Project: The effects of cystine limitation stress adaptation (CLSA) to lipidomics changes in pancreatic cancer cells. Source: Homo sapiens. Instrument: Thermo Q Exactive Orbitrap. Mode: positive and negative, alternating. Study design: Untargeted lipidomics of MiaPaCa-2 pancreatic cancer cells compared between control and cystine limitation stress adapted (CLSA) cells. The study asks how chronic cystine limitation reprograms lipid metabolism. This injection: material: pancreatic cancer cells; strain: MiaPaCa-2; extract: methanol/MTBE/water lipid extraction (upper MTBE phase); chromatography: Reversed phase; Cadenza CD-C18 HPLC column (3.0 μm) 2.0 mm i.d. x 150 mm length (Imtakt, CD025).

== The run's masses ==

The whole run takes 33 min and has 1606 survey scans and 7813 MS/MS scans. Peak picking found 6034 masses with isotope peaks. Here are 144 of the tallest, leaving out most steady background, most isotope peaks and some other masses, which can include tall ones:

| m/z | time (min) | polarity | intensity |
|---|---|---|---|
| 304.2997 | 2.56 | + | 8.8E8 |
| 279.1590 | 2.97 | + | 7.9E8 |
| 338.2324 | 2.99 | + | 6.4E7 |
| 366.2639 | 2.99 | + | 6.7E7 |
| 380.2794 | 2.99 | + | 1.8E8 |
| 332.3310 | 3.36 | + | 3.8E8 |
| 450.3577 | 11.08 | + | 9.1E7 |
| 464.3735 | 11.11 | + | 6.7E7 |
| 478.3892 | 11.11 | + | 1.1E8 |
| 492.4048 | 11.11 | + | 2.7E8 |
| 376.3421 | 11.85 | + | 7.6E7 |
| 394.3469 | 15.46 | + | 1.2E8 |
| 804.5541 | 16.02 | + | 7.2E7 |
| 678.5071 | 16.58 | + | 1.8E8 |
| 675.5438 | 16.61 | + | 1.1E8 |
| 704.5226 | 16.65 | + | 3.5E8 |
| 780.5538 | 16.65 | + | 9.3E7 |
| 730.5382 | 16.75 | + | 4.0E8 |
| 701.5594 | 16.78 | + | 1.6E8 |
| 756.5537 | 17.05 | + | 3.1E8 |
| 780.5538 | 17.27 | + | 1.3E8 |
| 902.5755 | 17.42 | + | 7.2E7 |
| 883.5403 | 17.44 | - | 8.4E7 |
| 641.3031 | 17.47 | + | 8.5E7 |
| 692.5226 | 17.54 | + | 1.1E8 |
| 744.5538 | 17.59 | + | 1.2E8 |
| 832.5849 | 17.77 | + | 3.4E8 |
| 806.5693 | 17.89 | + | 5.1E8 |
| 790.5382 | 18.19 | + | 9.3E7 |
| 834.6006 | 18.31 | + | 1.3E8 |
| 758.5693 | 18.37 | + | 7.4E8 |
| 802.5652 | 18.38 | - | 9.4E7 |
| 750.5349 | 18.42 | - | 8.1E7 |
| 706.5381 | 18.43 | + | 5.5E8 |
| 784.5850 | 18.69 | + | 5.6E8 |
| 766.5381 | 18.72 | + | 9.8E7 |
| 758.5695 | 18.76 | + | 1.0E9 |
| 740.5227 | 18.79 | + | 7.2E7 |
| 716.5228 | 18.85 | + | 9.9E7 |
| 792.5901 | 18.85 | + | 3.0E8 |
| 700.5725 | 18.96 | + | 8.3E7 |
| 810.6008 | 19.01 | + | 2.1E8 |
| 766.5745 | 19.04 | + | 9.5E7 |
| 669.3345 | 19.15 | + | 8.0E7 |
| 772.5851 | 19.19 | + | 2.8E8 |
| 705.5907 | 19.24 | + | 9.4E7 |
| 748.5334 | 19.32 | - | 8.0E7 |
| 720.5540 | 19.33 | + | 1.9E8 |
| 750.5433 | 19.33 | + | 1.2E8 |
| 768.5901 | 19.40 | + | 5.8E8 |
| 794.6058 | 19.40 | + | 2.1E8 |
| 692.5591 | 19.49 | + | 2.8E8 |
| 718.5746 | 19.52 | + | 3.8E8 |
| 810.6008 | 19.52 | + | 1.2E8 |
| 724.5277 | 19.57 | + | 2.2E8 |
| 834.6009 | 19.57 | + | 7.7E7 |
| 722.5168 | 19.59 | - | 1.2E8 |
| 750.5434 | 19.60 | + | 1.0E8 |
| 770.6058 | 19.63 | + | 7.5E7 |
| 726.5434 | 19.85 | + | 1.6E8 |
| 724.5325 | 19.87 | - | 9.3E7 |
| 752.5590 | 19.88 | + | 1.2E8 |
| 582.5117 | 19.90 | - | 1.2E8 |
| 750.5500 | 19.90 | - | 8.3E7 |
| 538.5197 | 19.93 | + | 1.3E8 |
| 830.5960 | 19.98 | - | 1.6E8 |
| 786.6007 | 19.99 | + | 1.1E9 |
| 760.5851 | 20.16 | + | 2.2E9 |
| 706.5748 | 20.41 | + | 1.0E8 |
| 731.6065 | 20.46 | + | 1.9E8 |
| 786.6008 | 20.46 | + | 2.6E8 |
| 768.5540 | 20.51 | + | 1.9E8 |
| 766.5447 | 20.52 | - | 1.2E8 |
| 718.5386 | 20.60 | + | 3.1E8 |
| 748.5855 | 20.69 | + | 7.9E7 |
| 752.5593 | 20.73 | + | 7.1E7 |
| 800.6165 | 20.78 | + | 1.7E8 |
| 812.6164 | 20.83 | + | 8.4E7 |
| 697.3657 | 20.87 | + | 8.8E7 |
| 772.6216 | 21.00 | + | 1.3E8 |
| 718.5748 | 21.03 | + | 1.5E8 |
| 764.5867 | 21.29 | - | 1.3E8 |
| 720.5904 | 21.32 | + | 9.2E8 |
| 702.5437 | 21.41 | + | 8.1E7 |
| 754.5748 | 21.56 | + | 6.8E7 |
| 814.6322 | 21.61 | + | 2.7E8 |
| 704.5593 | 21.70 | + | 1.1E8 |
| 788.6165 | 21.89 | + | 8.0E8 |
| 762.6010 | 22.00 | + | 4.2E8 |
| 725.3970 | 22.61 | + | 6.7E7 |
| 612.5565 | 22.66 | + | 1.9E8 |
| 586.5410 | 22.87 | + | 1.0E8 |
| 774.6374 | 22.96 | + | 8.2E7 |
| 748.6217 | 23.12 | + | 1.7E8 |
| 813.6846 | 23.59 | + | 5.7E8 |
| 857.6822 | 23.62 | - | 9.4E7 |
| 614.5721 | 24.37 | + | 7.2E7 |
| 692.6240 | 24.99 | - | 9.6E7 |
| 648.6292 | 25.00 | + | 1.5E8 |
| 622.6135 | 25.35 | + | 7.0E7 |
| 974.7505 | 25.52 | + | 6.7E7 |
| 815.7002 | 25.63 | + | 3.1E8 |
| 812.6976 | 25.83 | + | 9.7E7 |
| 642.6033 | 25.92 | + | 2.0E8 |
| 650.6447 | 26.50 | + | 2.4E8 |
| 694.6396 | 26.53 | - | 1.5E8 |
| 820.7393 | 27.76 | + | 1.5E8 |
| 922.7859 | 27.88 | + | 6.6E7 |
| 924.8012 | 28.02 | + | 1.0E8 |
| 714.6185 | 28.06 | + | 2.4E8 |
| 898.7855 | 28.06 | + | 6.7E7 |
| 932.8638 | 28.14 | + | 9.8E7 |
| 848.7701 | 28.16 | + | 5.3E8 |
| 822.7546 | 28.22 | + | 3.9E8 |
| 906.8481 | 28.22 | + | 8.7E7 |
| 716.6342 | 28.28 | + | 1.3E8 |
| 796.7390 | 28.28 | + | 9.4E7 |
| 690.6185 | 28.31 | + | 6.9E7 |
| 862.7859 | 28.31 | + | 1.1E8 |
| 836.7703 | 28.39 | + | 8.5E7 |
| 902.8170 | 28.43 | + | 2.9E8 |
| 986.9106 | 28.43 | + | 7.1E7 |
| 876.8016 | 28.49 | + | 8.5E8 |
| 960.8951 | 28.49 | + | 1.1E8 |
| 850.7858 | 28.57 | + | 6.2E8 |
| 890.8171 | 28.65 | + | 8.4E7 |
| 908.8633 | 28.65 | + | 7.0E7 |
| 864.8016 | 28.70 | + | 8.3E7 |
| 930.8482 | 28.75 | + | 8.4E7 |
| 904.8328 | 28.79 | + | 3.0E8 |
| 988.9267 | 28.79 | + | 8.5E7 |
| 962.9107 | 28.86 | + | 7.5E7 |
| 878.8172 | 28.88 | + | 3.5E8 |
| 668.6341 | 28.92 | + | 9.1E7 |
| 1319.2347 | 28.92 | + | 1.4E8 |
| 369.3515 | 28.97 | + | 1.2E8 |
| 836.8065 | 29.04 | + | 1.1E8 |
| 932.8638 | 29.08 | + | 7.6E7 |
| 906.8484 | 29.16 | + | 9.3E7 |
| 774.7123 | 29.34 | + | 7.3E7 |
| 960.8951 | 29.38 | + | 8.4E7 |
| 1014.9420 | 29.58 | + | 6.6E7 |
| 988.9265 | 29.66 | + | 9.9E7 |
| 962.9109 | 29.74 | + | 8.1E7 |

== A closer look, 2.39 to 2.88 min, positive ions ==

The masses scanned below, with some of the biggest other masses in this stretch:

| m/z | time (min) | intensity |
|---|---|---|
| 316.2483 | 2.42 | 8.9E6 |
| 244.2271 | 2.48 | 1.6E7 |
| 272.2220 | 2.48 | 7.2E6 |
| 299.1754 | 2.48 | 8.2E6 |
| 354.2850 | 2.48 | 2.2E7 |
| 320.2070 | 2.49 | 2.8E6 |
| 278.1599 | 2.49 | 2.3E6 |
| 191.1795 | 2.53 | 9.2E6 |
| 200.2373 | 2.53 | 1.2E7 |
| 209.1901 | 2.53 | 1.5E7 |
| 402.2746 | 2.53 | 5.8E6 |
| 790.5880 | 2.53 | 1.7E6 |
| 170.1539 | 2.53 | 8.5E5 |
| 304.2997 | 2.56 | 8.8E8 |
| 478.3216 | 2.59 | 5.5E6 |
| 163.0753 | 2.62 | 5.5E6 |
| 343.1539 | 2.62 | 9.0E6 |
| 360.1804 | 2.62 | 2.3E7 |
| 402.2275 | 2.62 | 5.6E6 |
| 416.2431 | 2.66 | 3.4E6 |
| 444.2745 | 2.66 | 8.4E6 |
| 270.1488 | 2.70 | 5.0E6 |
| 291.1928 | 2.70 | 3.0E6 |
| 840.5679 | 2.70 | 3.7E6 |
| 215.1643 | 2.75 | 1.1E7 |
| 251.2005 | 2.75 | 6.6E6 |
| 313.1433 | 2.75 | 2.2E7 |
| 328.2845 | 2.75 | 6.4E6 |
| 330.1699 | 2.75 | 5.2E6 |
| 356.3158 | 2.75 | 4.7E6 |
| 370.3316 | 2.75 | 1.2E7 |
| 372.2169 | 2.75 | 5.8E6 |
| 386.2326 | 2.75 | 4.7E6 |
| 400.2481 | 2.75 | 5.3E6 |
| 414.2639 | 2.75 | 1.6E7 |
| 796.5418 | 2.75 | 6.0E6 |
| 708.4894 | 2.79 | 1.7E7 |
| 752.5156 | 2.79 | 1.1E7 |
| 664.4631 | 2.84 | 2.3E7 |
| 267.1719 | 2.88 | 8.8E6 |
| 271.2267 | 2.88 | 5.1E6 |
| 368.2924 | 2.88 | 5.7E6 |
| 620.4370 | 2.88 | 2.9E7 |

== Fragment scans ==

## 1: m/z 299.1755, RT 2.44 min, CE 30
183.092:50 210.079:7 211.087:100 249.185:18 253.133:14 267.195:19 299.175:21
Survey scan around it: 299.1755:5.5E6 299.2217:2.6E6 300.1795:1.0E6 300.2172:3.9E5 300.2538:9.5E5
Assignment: Best ion formula, uncertain: C18H23N2O2+. (p = 0.53).
Fragment ions:
  299.175 C18H23N2O2+ precursor
  253.133 C16H17N2O+
  211.087 C13H11N2O+
  183.092 C12H11N2+

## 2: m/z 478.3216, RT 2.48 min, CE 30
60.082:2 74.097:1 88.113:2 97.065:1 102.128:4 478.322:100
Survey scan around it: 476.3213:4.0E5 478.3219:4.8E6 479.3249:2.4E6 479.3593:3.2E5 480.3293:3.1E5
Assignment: By mass alone: 102.128 C6H16N+, 97.065 C6H9O+, 88.113 C5H14N+, 74.097 C4H12N+. No confident formula. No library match.

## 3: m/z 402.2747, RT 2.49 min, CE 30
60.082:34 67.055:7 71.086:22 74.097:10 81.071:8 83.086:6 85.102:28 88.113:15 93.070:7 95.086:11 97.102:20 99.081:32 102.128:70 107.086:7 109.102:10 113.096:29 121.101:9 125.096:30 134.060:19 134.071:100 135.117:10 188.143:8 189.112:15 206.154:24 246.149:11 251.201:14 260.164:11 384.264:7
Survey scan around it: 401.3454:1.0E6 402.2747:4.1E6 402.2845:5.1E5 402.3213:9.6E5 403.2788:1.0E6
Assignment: Ion C23H36N3O3+, likely [M+H]+ of C23H35N3O3; structure open. (p = 0.76).
Fragment ions:
  384.264 C23H34N3O2+
  260.164 C16H22NO2+
  251.201 C16H27O2+
  246.149 C15H20NO2+
  206.154 C13H20NO+
  188.143 C13H18N+
  135.117 C10H15+
  134.071 C7H8N3+
  134.060 C8H8NO+
  125.096 C8H13O+
  121.101 C9H13+
  113.096 C7H13O+
  109.102 C8H13+
  107.086 C8H11+
  102.128 C6H16N+
  99.081 C6H11O+
  97.102 C7H13+
  95.086 C7H11+
  93.070 C7H9+
  88.113 C5H14N+
  85.102 C6H13+
  83.086 C6H11+
  81.071 C6H9+
  74.097 C4H12N+
  71.086 C5H11+
  67.055 C5H7+
  60.082 C3H10N+

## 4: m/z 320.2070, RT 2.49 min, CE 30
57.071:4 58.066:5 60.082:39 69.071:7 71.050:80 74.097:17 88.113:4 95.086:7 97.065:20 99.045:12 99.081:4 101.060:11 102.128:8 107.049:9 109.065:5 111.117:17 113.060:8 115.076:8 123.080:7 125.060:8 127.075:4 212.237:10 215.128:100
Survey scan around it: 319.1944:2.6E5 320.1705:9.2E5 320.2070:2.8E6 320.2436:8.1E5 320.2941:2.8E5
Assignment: Best ion formula, uncertain: C15H30NO6+. (p = 0.66).
Fragment ions:
  215.128 C11H19O4+
  127.075 C7H11O2+
  125.060 C7H9O2+
  123.080 C8H11O+
  115.076 C6H11O2+
  113.060 C6H9O2+
  111.117 C8H15+
  109.065 C7H9O+
  107.049 C7H7O+
  101.060 C5H9O2+
  99.081 C6H11O+
  99.045 C5H7O2+
  97.065 C6H9O+
  95.086 C7H11+
  71.050 C4H7O+
  69.071 C5H9+
  57.071 C4H9+

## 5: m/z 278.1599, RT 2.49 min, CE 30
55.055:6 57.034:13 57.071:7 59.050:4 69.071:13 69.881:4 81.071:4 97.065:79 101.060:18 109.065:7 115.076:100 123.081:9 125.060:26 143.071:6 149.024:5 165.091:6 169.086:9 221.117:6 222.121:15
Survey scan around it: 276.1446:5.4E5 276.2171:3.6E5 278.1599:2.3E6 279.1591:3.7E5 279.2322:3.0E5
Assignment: Ion C12H24NO6+, likely [M+NH4]+ of C12H20O6; structure open. (p = 0.80).
Fragment ions:
  169.086 C9H13O3+
  165.091 C10H13O2+
  149.024 C8H5O3+
  143.071 C7H11O3+
  125.060 C7H9O2+
  123.081 C8H11O+
  115.076 C6H11O2+
  109.065 C7H9O+
  101.060 C5H9O2+
  97.065 C6H9O+
  81.071 C6H9+
  69.071 C5H9+
  59.050 C3H7O+
  57.071 C4H9+
  57.034 C3H5O+
  55.055 C4H7+

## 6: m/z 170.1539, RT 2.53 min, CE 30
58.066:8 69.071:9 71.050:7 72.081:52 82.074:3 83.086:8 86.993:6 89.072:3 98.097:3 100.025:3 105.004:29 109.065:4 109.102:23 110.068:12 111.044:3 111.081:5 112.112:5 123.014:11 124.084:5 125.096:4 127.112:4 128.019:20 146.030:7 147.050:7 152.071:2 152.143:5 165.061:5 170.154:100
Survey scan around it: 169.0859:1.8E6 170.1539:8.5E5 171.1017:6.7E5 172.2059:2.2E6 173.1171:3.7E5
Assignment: Ion C10H20NO+, likely [M+H]+ of C10H19NO; structure open. (p = 0.72).
Fragment ions:
  170.154 C10H20NO+ precursor
  152.143 C10H18N+
  127.112 C8H15O+
  125.096 C8H13O+
  112.112 C7H14N+
  111.081 C7H11O+
  109.102 C8H13+
  98.097 C6H12N+
  83.086 C6H11+
  72.081 C4H10N+
  71.050 C4H7O+
  69.071 C5H9+
  58.066 C3H8N+

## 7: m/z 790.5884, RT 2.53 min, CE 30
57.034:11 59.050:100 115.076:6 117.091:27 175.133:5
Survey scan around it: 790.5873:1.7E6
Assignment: [M+NH4]+ of C39H80O14, probably CC(O)COC(C)COC(C)COC(C)COC(C)COC(C)COC(C)COC(C)COC(C)COC(C)COC(C)COC(C)COC(C)CO. (p = 0.77). Class: Organooxygen compounds.
Candidates for C39H80O14 [M+NH4]+, with the chance of each:
  CC(O)COC(C)COC(C)COC(C)COC(C)COC(C)COC(C)COC(C)COC(C)COC(C)COC(C)COC(C)COC(C)CO 77%
  none of these 23%
Fragment ions:
  175.133 C9H19O3+
  117.091 C6H13O2+
  115.076 C6H11O2+
  59.050 C3H7O+
  57.034 C3H5O+

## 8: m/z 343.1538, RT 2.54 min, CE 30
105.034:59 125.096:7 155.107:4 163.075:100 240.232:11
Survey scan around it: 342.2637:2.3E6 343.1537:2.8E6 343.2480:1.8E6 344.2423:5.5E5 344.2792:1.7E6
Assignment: Tentatively Di(propylene glycol) dibenzoate, CC(COCC(C)OC(=O)c1ccccc1)OC(=O)c1ccccc1 (C20H22O5, [M+H]+). (p = 0.58).
Candidates for C20H22O5 [M+H]+, with the chance of each:
  Di(propylene glycol) dibenzoate, CC(COCC(C)OC(=O)c1ccccc1)OC(=O)c1ccccc1 58%
  2-(2-benzoyloxypropoxy)propyl benzoate, CC(COC(=O)c1ccccc1)OCC(C)OC(=O)c1ccccc1 11%
  3-(3-benzoyloxypropoxy)propyl benzoate, O=C(OCCCOCCCOC(=O)c1ccccc1)c1ccccc1 10%
  2-(1-benzoyloxypropan-2-yloxy)propyl benzoate, CC(COC(=O)c1ccccc1)OC(C)COC(=O)c1ccccc1 9%
  none of these 12%
Fragment ions:
  163.075 C10H11O2+
  155.107 C9H15O2+
  125.096 C8H13O+
  105.034 C7H5O+

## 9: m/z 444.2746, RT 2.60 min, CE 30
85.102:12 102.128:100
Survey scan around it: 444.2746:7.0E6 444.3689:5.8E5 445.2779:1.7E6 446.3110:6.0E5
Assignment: Tentative formulas, best first: C26H38NO5+, score 0.90. If C26H38NO5+: peaks explained: 102.128 C6H16N+, 85.102 C6H13+. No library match.

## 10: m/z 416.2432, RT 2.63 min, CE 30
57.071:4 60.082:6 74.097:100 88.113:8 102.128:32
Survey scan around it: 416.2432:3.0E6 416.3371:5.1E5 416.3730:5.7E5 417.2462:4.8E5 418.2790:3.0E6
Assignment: Level 4: C24H34NO5+.
Fragment ions:
  102.128 C6H16N+
  88.113 C5H14N+
  74.097 C4H12N+
  60.082 C3H10N+
  57.071 C4H9+

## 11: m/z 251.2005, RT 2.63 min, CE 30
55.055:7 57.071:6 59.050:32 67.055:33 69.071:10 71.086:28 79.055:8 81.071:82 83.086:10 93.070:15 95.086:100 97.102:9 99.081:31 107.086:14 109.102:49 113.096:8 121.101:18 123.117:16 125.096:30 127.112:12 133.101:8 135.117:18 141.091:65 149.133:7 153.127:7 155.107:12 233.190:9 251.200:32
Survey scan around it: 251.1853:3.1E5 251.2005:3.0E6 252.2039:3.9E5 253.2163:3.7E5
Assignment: Composition C16H27O2+; not identified further. (p = 1.00).
Fragment ions:
  251.200 C16H27O2+ precursor
  233.190 C16H25O+
  155.107 C9H15O2+
  153.127 C10H17O+
  149.133 C11H17+
  141.091 C8H13O2+
  135.117 C10H15+
  133.101 C10H13+
  127.112 C8H15O+
  125.096 C8H13O+
  123.117 C9H15+
  121.101 C9H13+
  113.096 C7H13O+
  109.102 C8H13+
  107.086 C8H11+
  99.081 C6H11O+
  97.102 C7H13+
  95.086 C7H11+
  93.070 C7H9+
  83.086 C6H11+
  81.071 C6H9+
  79.055 C6H7+
  71.086 C5H11+
  69.071 C5H9+
  67.055 C5H7+
  59.050 C3H7O+
  57.071 C4H9+
  55.055 C4H7+

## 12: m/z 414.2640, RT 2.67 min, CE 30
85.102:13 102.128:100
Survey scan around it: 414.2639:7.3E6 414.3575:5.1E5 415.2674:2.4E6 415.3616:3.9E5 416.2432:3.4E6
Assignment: Tentative formulas, best first: C25H36NO4+, score 0.88. If C25H36NO4+: fragments: 102.128 C6H16N+, 85.102 C6H13+. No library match.

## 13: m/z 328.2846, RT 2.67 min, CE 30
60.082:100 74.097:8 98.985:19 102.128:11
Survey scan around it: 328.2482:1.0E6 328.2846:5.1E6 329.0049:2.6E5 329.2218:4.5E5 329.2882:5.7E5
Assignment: Composition C19H38NO3+; not identified further. (p = 0.98).
Fragment ions:
  102.128 C6H16N+
  74.097 C4H12N+
  60.082 C3H10N+

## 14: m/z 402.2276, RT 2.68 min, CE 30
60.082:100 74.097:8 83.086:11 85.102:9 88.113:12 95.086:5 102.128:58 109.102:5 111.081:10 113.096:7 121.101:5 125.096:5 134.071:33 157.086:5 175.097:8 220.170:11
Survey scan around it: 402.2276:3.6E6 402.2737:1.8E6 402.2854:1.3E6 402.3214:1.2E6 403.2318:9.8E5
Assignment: By mass alone: 134.071 C7H8N3+, 113.096 C7H13O+, 111.081 C7H11O+, 109.102 C8H13+, 102.128 C6H16N+, 95.086 C7H11+, 88.113 C5H14N+, 85.102 C6H13+, 83.086 C6H11+, 74.097 C4H12N+. No confident formula. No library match. The spectrum may be mixed.

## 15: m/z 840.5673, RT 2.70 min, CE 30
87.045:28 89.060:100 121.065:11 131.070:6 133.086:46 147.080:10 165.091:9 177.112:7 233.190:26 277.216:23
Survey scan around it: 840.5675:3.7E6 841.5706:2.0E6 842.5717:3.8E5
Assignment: Ion C42H82NO15+, likely [M+NH4]+ of C42H78O15; structure open. (p = 0.73).
Fragment ions:
  277.216 C18H29O2+
  233.190 C16H25O+
  177.112 C8H17O4+
  165.091 C10H13O2+
  147.080 C10H11O+
  133.086 C6H13O3+
  131.070 C6H11O3+
  121.065 C8H9O+
  89.060 C4H9O2+
  87.045 C4H7O2+

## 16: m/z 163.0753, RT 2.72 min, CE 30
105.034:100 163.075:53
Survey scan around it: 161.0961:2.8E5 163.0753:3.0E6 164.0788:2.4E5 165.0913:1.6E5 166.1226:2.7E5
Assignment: Composition C10H11O2+; not identified further. (p = 1.00).
Fragment ions:
  163.075 C10H11O2+ precursor
  105.034 C7H5O+

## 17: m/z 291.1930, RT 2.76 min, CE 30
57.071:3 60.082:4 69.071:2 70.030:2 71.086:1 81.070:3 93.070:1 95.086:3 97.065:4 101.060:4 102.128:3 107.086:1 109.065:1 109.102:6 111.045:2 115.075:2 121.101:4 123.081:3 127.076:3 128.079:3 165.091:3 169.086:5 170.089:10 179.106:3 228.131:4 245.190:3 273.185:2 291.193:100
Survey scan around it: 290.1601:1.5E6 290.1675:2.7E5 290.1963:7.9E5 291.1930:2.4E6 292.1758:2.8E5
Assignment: Ion C16H28NaO3+, likely [M+Na]+ of C16H28O3; structure open. This ion alone may not settle the call. (p = 0.83).
Fragment ions:
  291.193 C16H28NaO3+ precursor
  179.106 C11H15O2+
  169.086 C9H13O3+
  165.091 C10H13O2+
  127.076 C7H11O2+
  123.081 C8H11O+
  121.101 C9H13+
  115.075 C6H11O2+
  111.045 C6H7O2+
  109.102 C8H13+
  109.065 C7H9O+
  107.086 C8H11+
  101.060 C5H9O2+
  97.065 C6H9O+
  95.086 C7H11+
  93.070 C7H9+
  81.070 C6H9+
  71.086 C5H11+
  69.071 C5H9+
  57.071 C4H9+

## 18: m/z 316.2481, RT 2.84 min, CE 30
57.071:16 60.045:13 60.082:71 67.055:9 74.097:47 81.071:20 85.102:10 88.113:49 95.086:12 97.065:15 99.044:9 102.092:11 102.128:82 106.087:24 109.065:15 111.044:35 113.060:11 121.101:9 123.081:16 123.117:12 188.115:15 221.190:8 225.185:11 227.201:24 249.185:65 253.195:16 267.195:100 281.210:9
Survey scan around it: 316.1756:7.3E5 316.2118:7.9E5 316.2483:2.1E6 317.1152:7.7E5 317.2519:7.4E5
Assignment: Composition C17H34NO4+; not identified further. (p = 0.99).
Fragment ions:
  281.210 C17H29O3+
  267.195 C16H27O3+
  249.185 C16H25O2+
  227.201 C14H27O2+
  225.185 C14H25O2+
  221.190 C15H25O+
  123.117 C9H15+
  123.081 C8H11O+
  121.101 C9H13+
  113.060 C6H9O2+
  111.044 C6H7O2+
  109.065 C7H9O+
  99.044 C5H7O2+
  97.065 C6H9O+
  95.086 C7H11+
  85.102 C6H13+
  81.071 C6H9+
  67.055 C5H7+
  57.071 C4H9+

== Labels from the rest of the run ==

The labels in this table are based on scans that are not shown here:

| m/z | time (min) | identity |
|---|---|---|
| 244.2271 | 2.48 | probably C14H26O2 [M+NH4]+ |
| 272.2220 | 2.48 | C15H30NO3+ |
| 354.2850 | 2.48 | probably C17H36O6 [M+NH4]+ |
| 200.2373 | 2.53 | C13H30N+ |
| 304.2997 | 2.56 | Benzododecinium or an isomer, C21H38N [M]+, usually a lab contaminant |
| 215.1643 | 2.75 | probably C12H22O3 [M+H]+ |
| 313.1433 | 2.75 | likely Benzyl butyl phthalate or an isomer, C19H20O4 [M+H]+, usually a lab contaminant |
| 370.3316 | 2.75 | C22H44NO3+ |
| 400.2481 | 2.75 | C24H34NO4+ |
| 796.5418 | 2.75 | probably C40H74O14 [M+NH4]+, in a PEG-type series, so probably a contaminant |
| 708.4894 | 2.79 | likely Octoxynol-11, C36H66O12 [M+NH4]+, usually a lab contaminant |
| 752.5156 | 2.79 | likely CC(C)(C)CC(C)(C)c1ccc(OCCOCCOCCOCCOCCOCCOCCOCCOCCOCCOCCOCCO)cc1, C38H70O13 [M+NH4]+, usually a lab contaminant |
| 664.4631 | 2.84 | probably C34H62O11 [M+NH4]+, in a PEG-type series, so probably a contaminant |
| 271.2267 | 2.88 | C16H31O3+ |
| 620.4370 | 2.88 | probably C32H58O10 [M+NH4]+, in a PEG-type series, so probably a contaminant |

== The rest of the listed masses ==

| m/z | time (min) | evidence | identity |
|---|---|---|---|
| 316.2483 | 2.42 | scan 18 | C17H34NO4+ |
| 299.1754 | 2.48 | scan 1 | tentatively C18H23N2O2+ |
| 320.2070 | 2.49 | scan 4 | tentatively C15H30NO6+ |
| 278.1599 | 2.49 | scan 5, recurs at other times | probably C12H20O6 [M+NH4]+ (perhaps background, or a peak's tail) |
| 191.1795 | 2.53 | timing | probably [M+H-2H2O]+ of the molecule that gives 244.2271 (C14H26O2) |
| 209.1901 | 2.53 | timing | probably [M+H-H2O]+ of the molecule that gives 244.2271 (C14H26O2) |
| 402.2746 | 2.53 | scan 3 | probably C23H35N3O3 [M+H]+ |
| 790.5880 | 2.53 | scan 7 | likely CC(O)COC(C)COC(C)COC(C)COC(C)COC(C)COC(C)COC(C)COC(C)COC(C)COC(C)COC(C)COC(C)CO, C39H80O14 [M+NH4]+, usually a lab contaminant |
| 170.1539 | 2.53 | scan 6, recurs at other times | probably C10H19NO [M+H]+ (perhaps background, or a peak's tail) |
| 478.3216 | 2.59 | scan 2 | not assigned |
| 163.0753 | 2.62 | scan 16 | C10H11O2+ |
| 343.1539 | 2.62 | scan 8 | tentatively Di(propylene glycol) dibenzoate, C20H22O5 [M+H]+, usually a lab contaminant |
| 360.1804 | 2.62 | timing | probably [M+NH4]+ of the molecule that gives 343.1539 (tentatively Di(propylene glycol) dibenzoate), usually a lab contaminant |
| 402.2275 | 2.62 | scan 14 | not assigned |
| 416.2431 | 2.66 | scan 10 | C24H34NO5+ |
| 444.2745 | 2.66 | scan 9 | not assigned |
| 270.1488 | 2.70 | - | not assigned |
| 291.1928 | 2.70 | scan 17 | probably C16H28O3 [M+Na]+ |
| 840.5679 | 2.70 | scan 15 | probably C42H78O15 [M+NH4]+ |
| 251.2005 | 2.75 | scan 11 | C16H27O2+ |
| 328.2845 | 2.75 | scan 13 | C19H38NO3+ |
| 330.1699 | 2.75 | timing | probably [M+NH4]+ of the molecule that gives 313.1433 (likely Benzyl butyl phthalate or an isomer), usually a lab contaminant |
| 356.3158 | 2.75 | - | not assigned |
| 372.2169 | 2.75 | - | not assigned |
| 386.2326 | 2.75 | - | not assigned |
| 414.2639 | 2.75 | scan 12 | not assigned |
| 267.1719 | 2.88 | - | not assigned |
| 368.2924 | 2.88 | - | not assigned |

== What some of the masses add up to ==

- At 2.48 min, 3 masses probably come from one molecule, C14H26O2: 244.2271 [M+NH4]+, 209.1901 [M+H-H2O]+ and 191.1795 [M+H-2H2O]+.
- At 2.62 min, 2 masses probably come from one molecule, tentatively Di(propylene glycol) dibenzoate (C20H22O5), usually a lab contaminant: 343.1539 [M+H]+ and 360.1804 [M+NH4]+.
- At 2.75 min, 2 masses probably come from one molecule, likely Benzyl butyl phthalate or an isomer (C19H20O4), usually a lab contaminant: 313.1433 [M+H]+ and 330.1699 [M+NH4]+.